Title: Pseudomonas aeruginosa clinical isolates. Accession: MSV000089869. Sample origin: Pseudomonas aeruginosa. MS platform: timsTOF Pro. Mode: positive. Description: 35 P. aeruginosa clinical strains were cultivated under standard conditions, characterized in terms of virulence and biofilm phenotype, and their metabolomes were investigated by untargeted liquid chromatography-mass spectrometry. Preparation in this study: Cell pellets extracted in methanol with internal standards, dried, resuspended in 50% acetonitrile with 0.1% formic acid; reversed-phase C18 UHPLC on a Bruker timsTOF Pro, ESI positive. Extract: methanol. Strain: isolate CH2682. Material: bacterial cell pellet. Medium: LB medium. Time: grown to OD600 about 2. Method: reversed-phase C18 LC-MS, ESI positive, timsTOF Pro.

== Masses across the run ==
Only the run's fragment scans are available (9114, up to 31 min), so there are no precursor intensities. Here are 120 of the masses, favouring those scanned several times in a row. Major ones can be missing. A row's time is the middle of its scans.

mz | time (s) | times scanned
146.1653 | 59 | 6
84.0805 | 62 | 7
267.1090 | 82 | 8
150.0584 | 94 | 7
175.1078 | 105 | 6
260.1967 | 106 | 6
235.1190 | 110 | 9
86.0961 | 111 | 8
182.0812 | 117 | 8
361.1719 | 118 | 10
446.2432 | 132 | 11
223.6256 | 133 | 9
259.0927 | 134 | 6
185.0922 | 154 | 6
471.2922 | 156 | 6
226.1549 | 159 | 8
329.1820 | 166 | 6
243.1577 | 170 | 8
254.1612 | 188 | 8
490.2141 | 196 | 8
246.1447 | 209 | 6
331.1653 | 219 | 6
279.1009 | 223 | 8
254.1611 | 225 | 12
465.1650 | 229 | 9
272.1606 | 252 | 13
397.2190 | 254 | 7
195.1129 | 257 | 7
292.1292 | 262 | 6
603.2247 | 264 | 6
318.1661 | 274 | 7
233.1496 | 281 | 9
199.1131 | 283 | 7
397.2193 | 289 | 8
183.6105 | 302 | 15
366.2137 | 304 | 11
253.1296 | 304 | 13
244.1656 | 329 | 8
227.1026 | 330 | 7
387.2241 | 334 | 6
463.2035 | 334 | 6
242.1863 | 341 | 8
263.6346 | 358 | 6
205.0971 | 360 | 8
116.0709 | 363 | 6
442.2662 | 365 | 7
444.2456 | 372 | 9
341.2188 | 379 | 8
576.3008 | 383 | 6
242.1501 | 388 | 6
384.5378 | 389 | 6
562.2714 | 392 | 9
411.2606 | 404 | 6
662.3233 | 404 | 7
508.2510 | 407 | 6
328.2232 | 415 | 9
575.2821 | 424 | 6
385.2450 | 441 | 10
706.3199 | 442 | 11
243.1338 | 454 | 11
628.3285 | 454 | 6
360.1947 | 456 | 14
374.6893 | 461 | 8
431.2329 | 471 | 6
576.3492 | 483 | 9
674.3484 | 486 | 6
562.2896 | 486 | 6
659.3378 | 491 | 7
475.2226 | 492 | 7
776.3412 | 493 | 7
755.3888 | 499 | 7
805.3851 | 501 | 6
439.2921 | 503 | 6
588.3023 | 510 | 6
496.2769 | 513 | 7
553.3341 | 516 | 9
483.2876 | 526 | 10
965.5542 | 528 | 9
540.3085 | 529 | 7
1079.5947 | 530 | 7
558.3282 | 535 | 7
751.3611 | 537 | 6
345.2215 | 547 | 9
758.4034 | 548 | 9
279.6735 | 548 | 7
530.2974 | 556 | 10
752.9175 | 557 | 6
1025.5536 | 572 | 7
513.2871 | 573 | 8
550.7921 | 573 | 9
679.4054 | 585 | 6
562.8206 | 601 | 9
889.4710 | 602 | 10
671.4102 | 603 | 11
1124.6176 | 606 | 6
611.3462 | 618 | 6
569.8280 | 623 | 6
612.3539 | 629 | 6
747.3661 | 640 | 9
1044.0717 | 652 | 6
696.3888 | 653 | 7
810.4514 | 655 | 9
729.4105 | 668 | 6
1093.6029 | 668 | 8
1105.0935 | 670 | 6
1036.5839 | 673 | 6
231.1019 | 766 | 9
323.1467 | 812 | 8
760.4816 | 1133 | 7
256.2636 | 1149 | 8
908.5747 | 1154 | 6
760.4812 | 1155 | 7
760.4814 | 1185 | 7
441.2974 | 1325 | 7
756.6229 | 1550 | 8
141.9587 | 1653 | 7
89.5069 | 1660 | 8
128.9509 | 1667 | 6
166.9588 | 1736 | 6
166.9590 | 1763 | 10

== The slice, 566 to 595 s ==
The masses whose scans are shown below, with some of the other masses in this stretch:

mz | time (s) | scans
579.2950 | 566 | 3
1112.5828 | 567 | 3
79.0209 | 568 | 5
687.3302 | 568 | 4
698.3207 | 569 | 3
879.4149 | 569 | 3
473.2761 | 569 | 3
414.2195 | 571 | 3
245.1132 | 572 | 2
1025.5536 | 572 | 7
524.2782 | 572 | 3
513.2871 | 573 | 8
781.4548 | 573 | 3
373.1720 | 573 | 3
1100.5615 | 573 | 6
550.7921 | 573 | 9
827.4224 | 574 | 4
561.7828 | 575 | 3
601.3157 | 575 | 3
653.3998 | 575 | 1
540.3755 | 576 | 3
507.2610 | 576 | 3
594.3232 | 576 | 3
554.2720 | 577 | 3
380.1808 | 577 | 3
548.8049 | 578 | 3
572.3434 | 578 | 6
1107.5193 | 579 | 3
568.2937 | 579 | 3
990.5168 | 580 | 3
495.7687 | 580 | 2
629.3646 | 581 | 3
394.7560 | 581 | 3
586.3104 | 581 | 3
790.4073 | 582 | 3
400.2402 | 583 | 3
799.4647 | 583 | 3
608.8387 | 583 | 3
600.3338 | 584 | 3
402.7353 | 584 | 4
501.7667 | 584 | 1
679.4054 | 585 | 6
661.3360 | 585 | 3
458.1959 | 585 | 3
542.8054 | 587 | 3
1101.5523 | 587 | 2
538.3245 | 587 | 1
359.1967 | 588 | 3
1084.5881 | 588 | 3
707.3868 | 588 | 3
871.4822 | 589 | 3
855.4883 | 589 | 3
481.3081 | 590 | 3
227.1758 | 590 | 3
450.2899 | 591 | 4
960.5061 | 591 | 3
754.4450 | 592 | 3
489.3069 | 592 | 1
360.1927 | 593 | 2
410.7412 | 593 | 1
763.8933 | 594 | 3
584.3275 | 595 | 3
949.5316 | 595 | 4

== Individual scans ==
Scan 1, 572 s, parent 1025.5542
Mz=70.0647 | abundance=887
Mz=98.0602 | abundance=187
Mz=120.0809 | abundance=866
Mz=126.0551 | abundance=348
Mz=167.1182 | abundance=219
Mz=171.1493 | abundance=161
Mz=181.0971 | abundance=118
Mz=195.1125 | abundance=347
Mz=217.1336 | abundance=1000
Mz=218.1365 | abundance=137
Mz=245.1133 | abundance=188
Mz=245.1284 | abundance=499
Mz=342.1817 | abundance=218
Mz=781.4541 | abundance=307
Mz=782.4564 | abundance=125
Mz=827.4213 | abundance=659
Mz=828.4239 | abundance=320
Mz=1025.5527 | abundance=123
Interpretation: Low-mass fragments fit 171.1493 C9H19N2O+, 167.1182 C9H15N2O+, 126.0551 C6H8NO2+, 120.0809 C8H10N+, 98.0602 C5H8NO+, 70.0647 C4H8N+. Commonly read as 120.0809 (phenylalanine immonium), 70.0647 (proline immonium), though other structures fit.

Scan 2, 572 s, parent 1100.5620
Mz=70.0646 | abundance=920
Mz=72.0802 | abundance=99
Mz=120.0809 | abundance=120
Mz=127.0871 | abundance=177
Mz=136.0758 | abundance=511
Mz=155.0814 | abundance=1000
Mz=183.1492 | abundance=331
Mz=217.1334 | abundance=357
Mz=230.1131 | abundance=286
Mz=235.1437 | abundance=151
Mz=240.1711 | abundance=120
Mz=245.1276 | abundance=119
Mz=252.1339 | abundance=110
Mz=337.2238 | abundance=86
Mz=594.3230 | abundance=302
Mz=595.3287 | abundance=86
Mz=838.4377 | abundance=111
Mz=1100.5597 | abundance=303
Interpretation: Low-mass fragments fit 155.0814 C7H11N2O2+, 136.0758 C8H10NO+, 127.0871 C6H11N2O+, 120.0809 C8H10N+, 72.0802 C4H10N+, 70.0646 C4H8N+. Commonly read as 136.0758 (tyrosine immonium), 70.0646 (proline immonium), though other structures fit.

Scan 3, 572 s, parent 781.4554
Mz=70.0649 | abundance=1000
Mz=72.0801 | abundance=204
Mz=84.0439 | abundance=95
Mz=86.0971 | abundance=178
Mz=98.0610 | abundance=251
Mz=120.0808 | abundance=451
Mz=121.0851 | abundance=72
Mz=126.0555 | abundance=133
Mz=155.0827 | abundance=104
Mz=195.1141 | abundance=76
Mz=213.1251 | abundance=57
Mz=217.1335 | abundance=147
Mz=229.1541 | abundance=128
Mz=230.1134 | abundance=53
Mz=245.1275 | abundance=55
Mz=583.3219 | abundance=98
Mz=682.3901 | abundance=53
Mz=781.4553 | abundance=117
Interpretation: Low-mass fragments fit 126.0555 C6H8NO2+, 120.0808 C8H10N+, 86.0971 C5H12N+, 84.0439 C4H6NO+, 70.0649 C4H8N+. Commonly read as 120.0808 (phenylalanine immonium), 86.0971 (leucine or isoleucine immonium), 70.0649 (proline immonium), though other structures fit.

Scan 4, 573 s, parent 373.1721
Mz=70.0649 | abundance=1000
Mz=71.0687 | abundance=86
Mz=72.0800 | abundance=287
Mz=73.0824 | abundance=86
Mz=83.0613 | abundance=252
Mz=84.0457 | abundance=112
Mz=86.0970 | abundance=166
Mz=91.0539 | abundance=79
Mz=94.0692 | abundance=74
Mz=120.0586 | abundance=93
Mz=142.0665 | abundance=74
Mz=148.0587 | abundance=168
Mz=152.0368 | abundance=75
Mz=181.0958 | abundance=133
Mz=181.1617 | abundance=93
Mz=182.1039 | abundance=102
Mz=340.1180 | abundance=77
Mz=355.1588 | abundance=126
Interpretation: Low-mass fragments fit 91.0539 C7H7+, 86.0970 C5H12N+, 70.0649 C4H8N+. Commonly read as 86.0970 (leucine or isoleucine immonium), 70.0649 (proline immonium), though other structures fit.

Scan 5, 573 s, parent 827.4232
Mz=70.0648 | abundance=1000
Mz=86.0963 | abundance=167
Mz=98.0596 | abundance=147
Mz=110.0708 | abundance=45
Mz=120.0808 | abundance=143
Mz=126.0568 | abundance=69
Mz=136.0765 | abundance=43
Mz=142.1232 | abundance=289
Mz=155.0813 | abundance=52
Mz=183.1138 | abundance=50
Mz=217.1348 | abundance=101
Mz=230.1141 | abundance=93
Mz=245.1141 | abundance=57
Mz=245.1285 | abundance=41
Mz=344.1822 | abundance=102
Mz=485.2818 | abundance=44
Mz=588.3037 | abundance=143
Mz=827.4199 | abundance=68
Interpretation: Low-mass fragments fit 155.0813 C7H11N2O2+, 142.1232 C8H16NO+, 120.0808 C8H10N+, 86.0963 C5H12N+, 70.0648 C4H8N+. Commonly read as 86.0963 (leucine or isoleucine immonium), 70.0648 (proline immonium), though other structures fit.

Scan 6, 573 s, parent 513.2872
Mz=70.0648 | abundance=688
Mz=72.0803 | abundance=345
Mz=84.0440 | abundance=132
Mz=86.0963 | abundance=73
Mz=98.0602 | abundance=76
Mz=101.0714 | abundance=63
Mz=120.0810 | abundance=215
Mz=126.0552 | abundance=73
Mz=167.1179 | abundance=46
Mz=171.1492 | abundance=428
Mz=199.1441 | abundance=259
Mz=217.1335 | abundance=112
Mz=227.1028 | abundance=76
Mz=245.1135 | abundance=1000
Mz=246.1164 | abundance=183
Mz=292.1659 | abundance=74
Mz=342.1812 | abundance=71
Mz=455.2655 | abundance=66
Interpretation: Low-mass fragments fit 171.1492 C9H19N2O+, 126.0552 C6H8NO2+, 120.0810 C8H10N+, 101.0714 C4H9N2O+, 98.0602 C5H8NO+, 86.0963 C5H12N+, 84.0440 C4H6NO+, 72.0803 C4H10N+, 70.0648 C4H8N+. Commonly read as 120.0810 (phenylalanine immonium), 70.0648 (proline immonium), though other structures fit.

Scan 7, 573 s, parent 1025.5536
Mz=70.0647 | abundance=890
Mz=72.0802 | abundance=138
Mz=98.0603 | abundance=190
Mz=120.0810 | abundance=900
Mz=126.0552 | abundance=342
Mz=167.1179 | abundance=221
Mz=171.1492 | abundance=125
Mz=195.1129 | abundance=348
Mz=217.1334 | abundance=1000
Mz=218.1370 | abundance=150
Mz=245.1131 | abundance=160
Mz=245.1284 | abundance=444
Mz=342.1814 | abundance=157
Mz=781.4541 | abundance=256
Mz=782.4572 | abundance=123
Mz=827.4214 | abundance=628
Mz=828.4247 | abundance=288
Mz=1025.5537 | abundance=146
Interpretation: Low-mass fragments fit 171.1492 C9H19N2O+, 167.1179 C9H15N2O+, 126.0552 C6H8NO2+, 120.0810 C8H10N+, 98.0603 C5H8NO+, 72.0802 C4H10N+, 70.0647 C4H8N+. Commonly read as 120.0810 (phenylalanine immonium), 70.0647 (proline immonium), though other structures fit.

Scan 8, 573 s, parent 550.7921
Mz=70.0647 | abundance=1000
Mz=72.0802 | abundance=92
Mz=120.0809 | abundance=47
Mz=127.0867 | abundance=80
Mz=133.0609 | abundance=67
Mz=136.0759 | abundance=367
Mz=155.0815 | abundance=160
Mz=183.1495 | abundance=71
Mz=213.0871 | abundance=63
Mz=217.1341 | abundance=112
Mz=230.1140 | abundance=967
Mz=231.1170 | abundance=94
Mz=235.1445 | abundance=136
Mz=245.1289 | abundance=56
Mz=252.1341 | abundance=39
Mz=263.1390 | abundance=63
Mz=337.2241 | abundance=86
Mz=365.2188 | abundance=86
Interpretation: Low-mass fragments fit 155.0815 C7H11N2O2+, 136.0759 C8H10NO+, 127.0867 C6H11N2O+, 72.0802 C4H10N+, 70.0647 C4H8N+. Commonly read as 136.0759 (tyrosine immonium), 70.0647 (proline immonium), though other structures fit.

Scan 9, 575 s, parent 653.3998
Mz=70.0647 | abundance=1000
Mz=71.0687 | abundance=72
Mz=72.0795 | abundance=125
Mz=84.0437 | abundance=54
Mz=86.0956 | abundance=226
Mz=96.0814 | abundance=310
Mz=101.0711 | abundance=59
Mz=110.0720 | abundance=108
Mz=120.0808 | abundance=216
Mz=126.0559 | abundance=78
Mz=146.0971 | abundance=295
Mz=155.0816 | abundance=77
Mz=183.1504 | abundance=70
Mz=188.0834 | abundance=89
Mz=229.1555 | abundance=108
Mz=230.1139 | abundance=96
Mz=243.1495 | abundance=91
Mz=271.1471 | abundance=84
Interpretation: Low-mass fragments fit 155.0816 C7H11N2O2+, 146.0971 C10H12N+, 120.0808 C8H10N+, 101.0711 C4H9N2O+, 96.0814 C6H10N+, 70.0647 C4H8N+. Commonly read as 120.0808 (phenylalanine immonium), 70.0647 (proline immonium), though other structures fit.

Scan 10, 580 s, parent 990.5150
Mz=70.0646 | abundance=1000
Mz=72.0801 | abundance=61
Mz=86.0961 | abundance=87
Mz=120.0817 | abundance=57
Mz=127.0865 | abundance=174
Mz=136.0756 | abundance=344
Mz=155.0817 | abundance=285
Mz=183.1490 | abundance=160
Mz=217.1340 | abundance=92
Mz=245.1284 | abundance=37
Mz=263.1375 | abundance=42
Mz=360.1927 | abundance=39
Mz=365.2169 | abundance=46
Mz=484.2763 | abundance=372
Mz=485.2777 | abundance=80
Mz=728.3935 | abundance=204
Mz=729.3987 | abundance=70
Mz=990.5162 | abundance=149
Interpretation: Low-mass fragments fit 155.0817 C7H11N2O2+, 136.0756 C8H10NO+, 127.0865 C6H11N2O+, 86.0961 C5H12N+, 70.0646 C4H8N+. Commonly read as 136.0756 (tyrosine immonium), 70.0646 (proline immonium), though other structures fit.

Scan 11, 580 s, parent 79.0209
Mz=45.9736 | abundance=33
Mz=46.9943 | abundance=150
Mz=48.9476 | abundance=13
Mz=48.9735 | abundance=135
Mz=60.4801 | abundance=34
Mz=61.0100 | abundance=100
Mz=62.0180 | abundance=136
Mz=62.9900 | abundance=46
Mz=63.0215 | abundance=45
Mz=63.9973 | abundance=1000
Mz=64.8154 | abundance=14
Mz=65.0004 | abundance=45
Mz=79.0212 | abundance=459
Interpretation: Likely Dimethyl sulfoxide, C[S+](C)[O-] (C2H6OS, [M+H]+). Estimated probability 0.78.
Annotated peaks: m/z 46.9943 CH3S+ (CH4O lost); m/z 48.9735 HOS+ (C2H6 lost); m/z 61.0100 C2H5S+ (H2O lost); m/z 62.9900 CH3OS+ (CH4 lost); m/z 79.0212 C2H7OS+ precursor
Ranked candidates for C2H6OS [M+H]+: Dimethyl sulfoxide, C[S+](C)[O-] (0.78); other (0.22)

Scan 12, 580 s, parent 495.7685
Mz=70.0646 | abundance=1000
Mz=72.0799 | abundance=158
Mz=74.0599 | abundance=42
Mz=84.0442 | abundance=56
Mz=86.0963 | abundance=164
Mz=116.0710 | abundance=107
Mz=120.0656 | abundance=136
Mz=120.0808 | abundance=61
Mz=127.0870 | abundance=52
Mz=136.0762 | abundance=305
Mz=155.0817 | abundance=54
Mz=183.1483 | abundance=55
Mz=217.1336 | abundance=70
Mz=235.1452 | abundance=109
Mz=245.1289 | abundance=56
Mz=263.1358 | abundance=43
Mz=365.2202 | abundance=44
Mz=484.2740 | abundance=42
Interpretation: Low-mass fragments fit 155.0817 C7H11N2O2+, 136.0762 C8H10NO+, 127.0870 C6H11N2O+, 120.0808 C8H10N+, 120.0656 C4H10NO3+, 116.0710 C5H10NO2+, 86.0963 C5H12N+, 84.0442 C4H6NO+, 70.0646 C4H8N+. Commonly read as 136.0762 (tyrosine immonium), 86.0963 (leucine or isoleucine immonium), 70.0646 (proline immonium), though other structures fit.

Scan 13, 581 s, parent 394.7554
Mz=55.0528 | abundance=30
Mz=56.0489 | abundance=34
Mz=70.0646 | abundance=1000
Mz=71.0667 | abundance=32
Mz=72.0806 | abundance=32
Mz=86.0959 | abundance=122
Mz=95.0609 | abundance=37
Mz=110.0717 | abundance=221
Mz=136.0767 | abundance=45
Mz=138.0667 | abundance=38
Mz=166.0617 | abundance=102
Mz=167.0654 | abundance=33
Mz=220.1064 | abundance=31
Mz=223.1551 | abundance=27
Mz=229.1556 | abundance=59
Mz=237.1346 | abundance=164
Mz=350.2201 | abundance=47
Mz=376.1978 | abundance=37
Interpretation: Low-mass fragments fit 110.0717 C5H8N3+, 86.0959 C5H12N+, 70.0646 C4H8N+. Commonly read as 110.0717 (histidine immonium), 70.0646 (proline immonium), though other structures fit.

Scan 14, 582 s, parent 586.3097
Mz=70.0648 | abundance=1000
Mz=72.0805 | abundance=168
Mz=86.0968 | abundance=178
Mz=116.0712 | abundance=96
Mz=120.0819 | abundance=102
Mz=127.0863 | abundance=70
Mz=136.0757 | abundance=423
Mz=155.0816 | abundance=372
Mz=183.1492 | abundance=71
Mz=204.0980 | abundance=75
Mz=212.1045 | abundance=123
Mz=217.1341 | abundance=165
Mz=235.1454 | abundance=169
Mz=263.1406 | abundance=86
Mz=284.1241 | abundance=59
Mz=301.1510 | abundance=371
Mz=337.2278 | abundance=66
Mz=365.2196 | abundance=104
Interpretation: Tentative composition C26H44N5O10+. This spectrum alone may not be enough to confirm it. Estimated probability 0.71.
Annotated peaks: m/z 70.0648 C4H8N+; m/z 72.0805 C4H10N+; m/z 86.0968 C5H12N+; m/z 116.0712 C5H10NO2+; m/z 127.0863 C6H11N2O+; m/z 136.0757 C8H10NO+; m/z 155.0816 C7H11N2O2+; m/z 183.1492 C10H19N2O+; m/z 204.0980 C7H14N3O4+; m/z 212.1045 C11H16O4+•; m/z 217.1341 C13H17N2O+; m/z 284.1241 C12H18N3O5+; m/z 301.1510 C12H21N4O5+; m/z 365.2196 C18H29N4O4+

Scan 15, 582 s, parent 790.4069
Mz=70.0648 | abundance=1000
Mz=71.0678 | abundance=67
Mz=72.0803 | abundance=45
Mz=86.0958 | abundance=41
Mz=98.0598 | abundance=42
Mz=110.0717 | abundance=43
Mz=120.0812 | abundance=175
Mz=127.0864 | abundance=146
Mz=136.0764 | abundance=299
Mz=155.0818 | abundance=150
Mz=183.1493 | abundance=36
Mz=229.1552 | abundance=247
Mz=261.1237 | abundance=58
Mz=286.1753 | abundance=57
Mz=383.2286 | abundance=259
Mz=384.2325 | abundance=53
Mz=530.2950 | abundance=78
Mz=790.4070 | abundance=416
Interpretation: Low-mass fragments fit 155.0818 C7H11N2O2+, 136.0764 C8H10NO+, 127.0864 C6H11N2O+, 120.0812 C8H10N+, 70.0648 C4H8N+. Commonly read as 136.0764 (tyrosine immonium), 120.0812 (phenylalanine immonium), 70.0648 (proline immonium), though other structures fit.

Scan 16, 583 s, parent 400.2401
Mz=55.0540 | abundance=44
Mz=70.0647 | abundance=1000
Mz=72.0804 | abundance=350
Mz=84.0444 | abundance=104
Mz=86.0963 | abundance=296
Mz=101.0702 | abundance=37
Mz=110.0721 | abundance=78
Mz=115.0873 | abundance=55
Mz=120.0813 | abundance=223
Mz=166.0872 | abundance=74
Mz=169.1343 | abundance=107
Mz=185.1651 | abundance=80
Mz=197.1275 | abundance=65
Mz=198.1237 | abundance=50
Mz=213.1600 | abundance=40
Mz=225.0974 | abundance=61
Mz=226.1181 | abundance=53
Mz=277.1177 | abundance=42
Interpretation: Low-mass fragments fit 169.1343 C9H17N2O+, 120.0813 C8H10N+, 115.0873 C5H11N2O+, 86.0963 C5H12N+, 84.0444 C4H6NO+, 72.0804 C4H10N+, 70.0647 C4H8N+. Commonly read as 120.0813 (phenylalanine immonium), 86.0963 (leucine or isoleucine immonium), 70.0647 (proline immonium), though other structures fit.

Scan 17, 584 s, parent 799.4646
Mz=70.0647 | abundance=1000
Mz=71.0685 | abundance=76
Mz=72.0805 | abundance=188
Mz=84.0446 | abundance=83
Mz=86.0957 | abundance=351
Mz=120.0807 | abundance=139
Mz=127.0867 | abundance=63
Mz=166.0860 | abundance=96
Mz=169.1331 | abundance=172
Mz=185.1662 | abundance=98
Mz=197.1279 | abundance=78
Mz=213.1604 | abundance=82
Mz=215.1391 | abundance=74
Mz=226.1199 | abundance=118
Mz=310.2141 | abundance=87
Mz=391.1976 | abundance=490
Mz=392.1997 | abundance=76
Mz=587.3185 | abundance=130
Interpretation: Low-mass fragments fit 127.0867 C6H11N2O+, 120.0807 C8H10N+, 84.0446 C4H6NO+, 72.0805 C4H10N+, 70.0647 C4H8N+. Commonly read as 70.0647 (proline immonium), though other structures fit.

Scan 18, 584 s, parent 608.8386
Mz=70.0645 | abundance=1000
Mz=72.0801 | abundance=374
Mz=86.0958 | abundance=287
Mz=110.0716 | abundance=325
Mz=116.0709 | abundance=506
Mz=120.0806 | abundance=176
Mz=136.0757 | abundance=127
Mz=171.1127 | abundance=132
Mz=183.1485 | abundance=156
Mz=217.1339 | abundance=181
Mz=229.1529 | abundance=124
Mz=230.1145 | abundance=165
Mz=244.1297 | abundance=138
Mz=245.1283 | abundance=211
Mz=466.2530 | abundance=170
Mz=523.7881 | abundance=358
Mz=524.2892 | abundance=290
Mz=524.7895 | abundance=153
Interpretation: Low-mass fragments fit 171.1127 C8H15N2O2+, 136.0757 C8H10NO+, 120.0806 C8H10N+, 116.0709 C5H10NO2+, 110.0716 C5H8N3+. Commonly read as 120.0806 (phenylalanine immonium), 110.0716 (histidine immonium), though other structures fit.

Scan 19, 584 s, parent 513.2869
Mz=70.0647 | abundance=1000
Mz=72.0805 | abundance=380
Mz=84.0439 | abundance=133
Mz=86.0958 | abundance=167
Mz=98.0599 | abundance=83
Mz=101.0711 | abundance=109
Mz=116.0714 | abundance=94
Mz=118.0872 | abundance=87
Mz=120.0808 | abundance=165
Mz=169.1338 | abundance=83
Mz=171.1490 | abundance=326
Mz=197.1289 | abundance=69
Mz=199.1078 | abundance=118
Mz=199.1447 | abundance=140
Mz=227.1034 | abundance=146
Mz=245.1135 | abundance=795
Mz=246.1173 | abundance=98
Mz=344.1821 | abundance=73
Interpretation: Low-mass fragments fit 169.1338 C9H17N2O+, 120.0808 C8H10N+, 101.0711 C4H9N2O+, 98.0599 C5H8NO+, 84.0439 C4H6NO+, 72.0805 C4H10N+, 70.0647 C4H8N+. Commonly read as 120.0808 (phenylalanine immonium), 70.0647 (proline immonium), though other structures fit.

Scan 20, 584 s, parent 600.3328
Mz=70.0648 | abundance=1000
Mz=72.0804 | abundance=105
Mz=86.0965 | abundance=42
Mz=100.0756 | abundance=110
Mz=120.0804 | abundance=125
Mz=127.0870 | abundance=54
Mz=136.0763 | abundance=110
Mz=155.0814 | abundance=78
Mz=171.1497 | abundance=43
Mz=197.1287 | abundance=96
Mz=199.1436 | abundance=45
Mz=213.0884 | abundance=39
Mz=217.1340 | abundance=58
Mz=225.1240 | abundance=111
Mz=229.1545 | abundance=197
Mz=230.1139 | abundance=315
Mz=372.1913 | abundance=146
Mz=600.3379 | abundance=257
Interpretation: Low-mass fragments fit 155.0814 C7H11N2O2+, 136.0763 C8H10NO+, 127.0870 C6H11N2O+, 120.0804 C8H10N+, 100.0756 C5H10NO+, 72.0804 C4H10N+, 70.0648 C4H8N+. Commonly read as 70.0648 (proline immonium), though other structures fit.

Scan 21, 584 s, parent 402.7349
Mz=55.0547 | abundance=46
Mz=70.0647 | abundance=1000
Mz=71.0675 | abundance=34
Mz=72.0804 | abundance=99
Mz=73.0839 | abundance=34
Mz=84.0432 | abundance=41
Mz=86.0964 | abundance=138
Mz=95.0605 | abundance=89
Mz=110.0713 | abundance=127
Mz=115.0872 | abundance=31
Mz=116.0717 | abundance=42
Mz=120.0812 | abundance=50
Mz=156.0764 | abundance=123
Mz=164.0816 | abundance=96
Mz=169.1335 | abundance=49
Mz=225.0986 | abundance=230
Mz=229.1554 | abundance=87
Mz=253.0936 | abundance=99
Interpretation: Low-mass fragments fit 156.0764 C6H10N3O2+, 120.0812 C8H10N+, 110.0713 C5H8N3+, 95.0605 C5H7N2+, 86.0964 C5H12N+, 72.0804 C4H10N+, 70.0647 C4H8N+. Commonly read as 70.0647 (proline immonium), though other structures fit.

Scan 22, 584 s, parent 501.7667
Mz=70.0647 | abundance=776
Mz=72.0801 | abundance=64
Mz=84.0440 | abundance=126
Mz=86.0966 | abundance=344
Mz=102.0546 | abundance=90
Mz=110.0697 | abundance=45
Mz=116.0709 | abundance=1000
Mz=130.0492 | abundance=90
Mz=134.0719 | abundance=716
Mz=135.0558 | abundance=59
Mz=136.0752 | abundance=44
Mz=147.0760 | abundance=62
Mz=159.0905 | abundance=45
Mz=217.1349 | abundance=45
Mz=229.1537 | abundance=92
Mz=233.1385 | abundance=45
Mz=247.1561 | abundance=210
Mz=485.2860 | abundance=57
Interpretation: Low-mass fragments fit 147.0760 C5H11N2O3+, 116.0709 C5H10NO2+, 102.0546 C4H8NO2+, 86.0966 C5H12N+, 84.0440 C4H6NO+, 70.0647 C4H8N+. Commonly read as 86.0966 (leucine or isoleucine immonium), 70.0647 (proline immonium), though other structures fit.

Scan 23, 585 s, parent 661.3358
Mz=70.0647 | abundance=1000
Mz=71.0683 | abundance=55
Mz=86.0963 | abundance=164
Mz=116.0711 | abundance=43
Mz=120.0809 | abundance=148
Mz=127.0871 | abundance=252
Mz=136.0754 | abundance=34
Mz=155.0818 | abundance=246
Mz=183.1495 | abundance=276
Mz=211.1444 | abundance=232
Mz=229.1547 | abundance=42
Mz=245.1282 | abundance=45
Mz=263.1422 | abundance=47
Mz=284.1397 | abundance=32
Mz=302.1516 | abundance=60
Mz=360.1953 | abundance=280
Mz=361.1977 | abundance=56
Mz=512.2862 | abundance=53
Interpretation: Tentative composition C32H49N6O7S+. Estimated probability 0.54.
Annotated peaks: m/z 70.0647 C4H8N+; m/z 86.0963 C5H12N+; m/z 116.0711 C5H10NO2+; m/z 120.0809 C8H10N+; m/z 127.0871 C6H11N2O+; m/z 155.0818 C7H11N2O2+; m/z 183.1495 C10H19N2O+; m/z 211.1444 C11H19N2O2+; m/z 229.1547 C11H21N2O3+; m/z 245.1282 C14H17N2O2+

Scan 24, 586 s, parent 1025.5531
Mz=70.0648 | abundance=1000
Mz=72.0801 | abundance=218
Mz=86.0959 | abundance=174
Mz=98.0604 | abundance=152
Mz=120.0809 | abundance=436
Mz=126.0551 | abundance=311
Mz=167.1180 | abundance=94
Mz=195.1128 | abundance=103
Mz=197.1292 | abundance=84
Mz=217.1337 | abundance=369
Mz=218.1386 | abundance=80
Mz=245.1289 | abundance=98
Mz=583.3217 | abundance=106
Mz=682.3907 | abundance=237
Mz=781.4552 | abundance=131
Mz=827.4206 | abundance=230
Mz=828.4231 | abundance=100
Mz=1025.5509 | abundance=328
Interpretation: Low-mass fragments fit 167.1180 C9H15N2O+, 126.0551 C6H8NO2+, 120.0809 C8H10N+, 98.0604 C5H8NO+, 86.0959 C5H12N+, 70.0648 C4H8N+. Commonly read as 120.0809 (phenylalanine immonium), 86.0959 (leucine or isoleucine immonium), 70.0648 (proline immonium), though other structures fit.

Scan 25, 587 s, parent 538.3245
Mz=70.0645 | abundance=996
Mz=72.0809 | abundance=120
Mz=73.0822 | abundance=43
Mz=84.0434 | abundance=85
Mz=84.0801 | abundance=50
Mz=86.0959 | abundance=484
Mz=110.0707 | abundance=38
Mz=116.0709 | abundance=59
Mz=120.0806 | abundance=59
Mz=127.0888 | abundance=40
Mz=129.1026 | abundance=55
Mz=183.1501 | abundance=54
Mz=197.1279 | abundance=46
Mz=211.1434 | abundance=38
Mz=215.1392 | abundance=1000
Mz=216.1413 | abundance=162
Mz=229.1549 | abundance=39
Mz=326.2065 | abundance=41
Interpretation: C26H44N5O7+; most likely C26H43N5O7 as [M+H]+. No structure assigned. Estimated probability 0.94.
Annotated peaks: m/z 70.0645 C4H8N+; m/z 72.0809 C4H10N+; m/z 84.0801 C5H10N+; m/z 86.0959 C5H12N+; m/z 116.0709 C5H10NO2+; m/z 120.0806 C8H10N+; m/z 129.1026 C6H13N2O+; m/z 183.1501 C10H19N2O+; m/z 197.1279 C10H17N2O2+; m/z 215.1392 C10H19N2O3+; m/z 326.2065 C16H28N3O4+

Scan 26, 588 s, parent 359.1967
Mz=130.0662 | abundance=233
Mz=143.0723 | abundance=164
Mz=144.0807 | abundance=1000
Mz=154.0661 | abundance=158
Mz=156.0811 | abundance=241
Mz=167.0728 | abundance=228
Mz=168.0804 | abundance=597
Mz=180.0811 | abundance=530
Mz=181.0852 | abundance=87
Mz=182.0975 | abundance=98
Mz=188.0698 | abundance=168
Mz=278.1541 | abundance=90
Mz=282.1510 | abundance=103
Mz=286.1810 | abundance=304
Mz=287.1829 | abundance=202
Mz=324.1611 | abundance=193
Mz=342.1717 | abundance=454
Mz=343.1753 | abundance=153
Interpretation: C20H27N2O4+; most likely C20H26N2O4 as [M+H]+. No structure assigned. Estimated probability 0.84.
Annotated peaks: m/z 130.0662 C9H8N+; m/z 143.0723 C10H9N+•; m/z 144.0807 C10H10N+; m/z 154.0661 C11H8N+; m/z 156.0811 C11H10N+; m/z 167.0728 C12H9N+•; m/z 168.0804 C12H10N+; m/z 180.0811 C13H10N+; m/z 182.0975 C13H12N+; m/z 188.0698 C11H10NO2+; m/z 278.1541 C19H20NO+; m/z 286.1810 C18H24NO2+ (C2H3NO2 lost); m/z 342.1717 C20H24NO4+ (NH3 lost)
Ranked candidates for C20H26N2O4 [M+H]+: O=C(O)CCCCCCCC1NC(C(=O)O)Cc2c1[nH]c1ccccc21 (in silico) (0.15); other (0.85)

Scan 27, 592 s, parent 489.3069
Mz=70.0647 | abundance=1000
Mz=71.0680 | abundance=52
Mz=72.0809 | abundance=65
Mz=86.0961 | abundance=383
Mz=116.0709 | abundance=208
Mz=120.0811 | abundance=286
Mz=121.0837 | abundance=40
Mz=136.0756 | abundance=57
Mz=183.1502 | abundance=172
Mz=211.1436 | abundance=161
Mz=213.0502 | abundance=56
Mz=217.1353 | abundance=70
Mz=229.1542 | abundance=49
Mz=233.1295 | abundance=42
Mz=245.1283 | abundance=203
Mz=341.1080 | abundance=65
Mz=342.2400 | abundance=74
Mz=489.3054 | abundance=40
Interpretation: C26H41N4O5+; most likely C26H40N4O5 as [M+H]+. No structure assigned. Estimated probability 0.95. Likely class: Polypeptides.
Annotated peaks: m/z 70.0647 C4H8N+; m/z 72.0809 C4H10N+; m/z 86.0961 C5H12N+; m/z 116.0709 C5H10NO2+; m/z 120.0811 C8H10N+; m/z 136.0756 C8H10NO+; m/z 183.1502 C10H19N2O+; m/z 211.1436 C11H19N2O2+; m/z 213.0502 C8H9N2O5+; m/z 229.1542 C11H21N2O3+; m/z 233.1295 C13H17N2O2+; m/z 245.1283 C14H17N2O2+; m/z 342.2400 C17H32N3O4+; m/z 489.3054 C26H41N4O5+ precursor
Ranked candidates for C26H40N4O5 [M+H]+: CCC(C)C(NC(=O)C(NC(=O)C1CCCN1C(=O)C(N)Cc1ccccc1)C(C)CC)C(=O)O (in silico) (0.08); CCC(C)C(NC(=O)C1CCCN1C(=O)C(N)Cc1ccccc1)C(=O)NC(CC(C)C)C(=O)O (in silico) (0.04); CCC(C)C(NC(=O)C(CC(C)C)NC(=O)C1CCCN1C(=O)C(N)Cc1ccccc1)C(=O)O (in silico) (0.03); other (0.85)

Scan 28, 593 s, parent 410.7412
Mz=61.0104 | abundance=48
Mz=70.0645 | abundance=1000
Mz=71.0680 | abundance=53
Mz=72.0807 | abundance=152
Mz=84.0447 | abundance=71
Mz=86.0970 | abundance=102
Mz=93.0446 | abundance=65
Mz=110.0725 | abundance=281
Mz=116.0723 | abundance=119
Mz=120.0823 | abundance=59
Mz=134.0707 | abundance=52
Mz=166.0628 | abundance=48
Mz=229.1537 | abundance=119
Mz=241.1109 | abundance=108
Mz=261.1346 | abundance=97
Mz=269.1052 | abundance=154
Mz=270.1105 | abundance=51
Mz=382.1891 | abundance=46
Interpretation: Low-mass fragments fit 93.0446 C5H5N2+, 86.0970 C5H12N+, 84.0447 C4H6NO+, 72.0807 C4H10N+.

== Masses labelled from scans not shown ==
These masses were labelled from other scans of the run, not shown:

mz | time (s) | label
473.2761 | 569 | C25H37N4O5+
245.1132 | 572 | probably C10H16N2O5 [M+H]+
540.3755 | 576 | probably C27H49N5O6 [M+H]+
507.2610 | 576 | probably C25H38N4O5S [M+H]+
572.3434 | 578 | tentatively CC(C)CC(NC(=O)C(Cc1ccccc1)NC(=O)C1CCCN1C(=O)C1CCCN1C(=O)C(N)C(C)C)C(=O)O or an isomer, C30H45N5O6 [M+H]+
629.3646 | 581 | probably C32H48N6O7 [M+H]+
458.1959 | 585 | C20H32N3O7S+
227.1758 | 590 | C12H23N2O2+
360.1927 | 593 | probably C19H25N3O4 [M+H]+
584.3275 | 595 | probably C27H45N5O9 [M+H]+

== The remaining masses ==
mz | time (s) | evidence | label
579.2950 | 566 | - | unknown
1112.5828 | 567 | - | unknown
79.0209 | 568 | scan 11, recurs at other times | likely Dimethyl sulfoxide, C2H6OS [M+H]+, usually a lab contaminant (perhaps background, or a peak's tail)
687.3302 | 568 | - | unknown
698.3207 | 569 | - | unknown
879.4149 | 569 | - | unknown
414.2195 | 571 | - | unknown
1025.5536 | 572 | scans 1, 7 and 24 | unknown
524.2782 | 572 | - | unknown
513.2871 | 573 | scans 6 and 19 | unknown
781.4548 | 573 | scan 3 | unknown
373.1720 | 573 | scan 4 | unknown
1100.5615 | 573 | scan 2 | unknown
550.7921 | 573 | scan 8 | unknown
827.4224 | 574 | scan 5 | unknown
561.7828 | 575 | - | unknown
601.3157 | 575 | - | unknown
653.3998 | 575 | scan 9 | unknown
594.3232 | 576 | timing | probably [M+Na]+ of the molecule that gives 572.3434 (C30H45N5O6)
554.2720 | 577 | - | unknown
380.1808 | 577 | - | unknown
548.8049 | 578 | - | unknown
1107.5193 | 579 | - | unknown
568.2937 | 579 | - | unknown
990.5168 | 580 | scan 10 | unknown
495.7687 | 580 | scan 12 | unknown
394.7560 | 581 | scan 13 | unknown
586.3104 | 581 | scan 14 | tentatively C26H44N5O10+
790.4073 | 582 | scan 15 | unknown
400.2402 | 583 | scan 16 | unknown
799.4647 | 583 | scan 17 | unknown
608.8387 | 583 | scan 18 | unknown
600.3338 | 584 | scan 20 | unknown
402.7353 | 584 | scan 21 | unknown
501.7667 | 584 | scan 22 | unknown
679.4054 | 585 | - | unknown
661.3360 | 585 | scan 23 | tentatively C32H49N6O7S+
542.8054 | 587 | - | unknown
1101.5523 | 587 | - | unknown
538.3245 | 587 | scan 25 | probably C26H43N5O7 [M+H]+
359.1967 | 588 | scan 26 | probably C20H26N2O4 [M+H]+
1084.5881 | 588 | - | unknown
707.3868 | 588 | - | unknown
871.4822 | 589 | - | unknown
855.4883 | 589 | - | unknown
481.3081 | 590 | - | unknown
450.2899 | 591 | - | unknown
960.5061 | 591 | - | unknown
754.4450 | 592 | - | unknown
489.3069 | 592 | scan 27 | probably C26H40N4O5 [M+H]+
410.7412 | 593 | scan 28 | unknown
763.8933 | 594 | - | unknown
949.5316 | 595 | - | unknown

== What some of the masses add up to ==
- At 578 s, 2 masses probably come from one molecule, tentatively CC(C)CC(NC(=O)C(Cc1ccccc1)NC(=O)C1CCCN1C(=O)C1CCCN1C(=O)C(N)C(C)C)C(=O)O or an isomer (C30H45N5O6): 572.3434 [M+H]+ and 594.3232 [M+Na]+.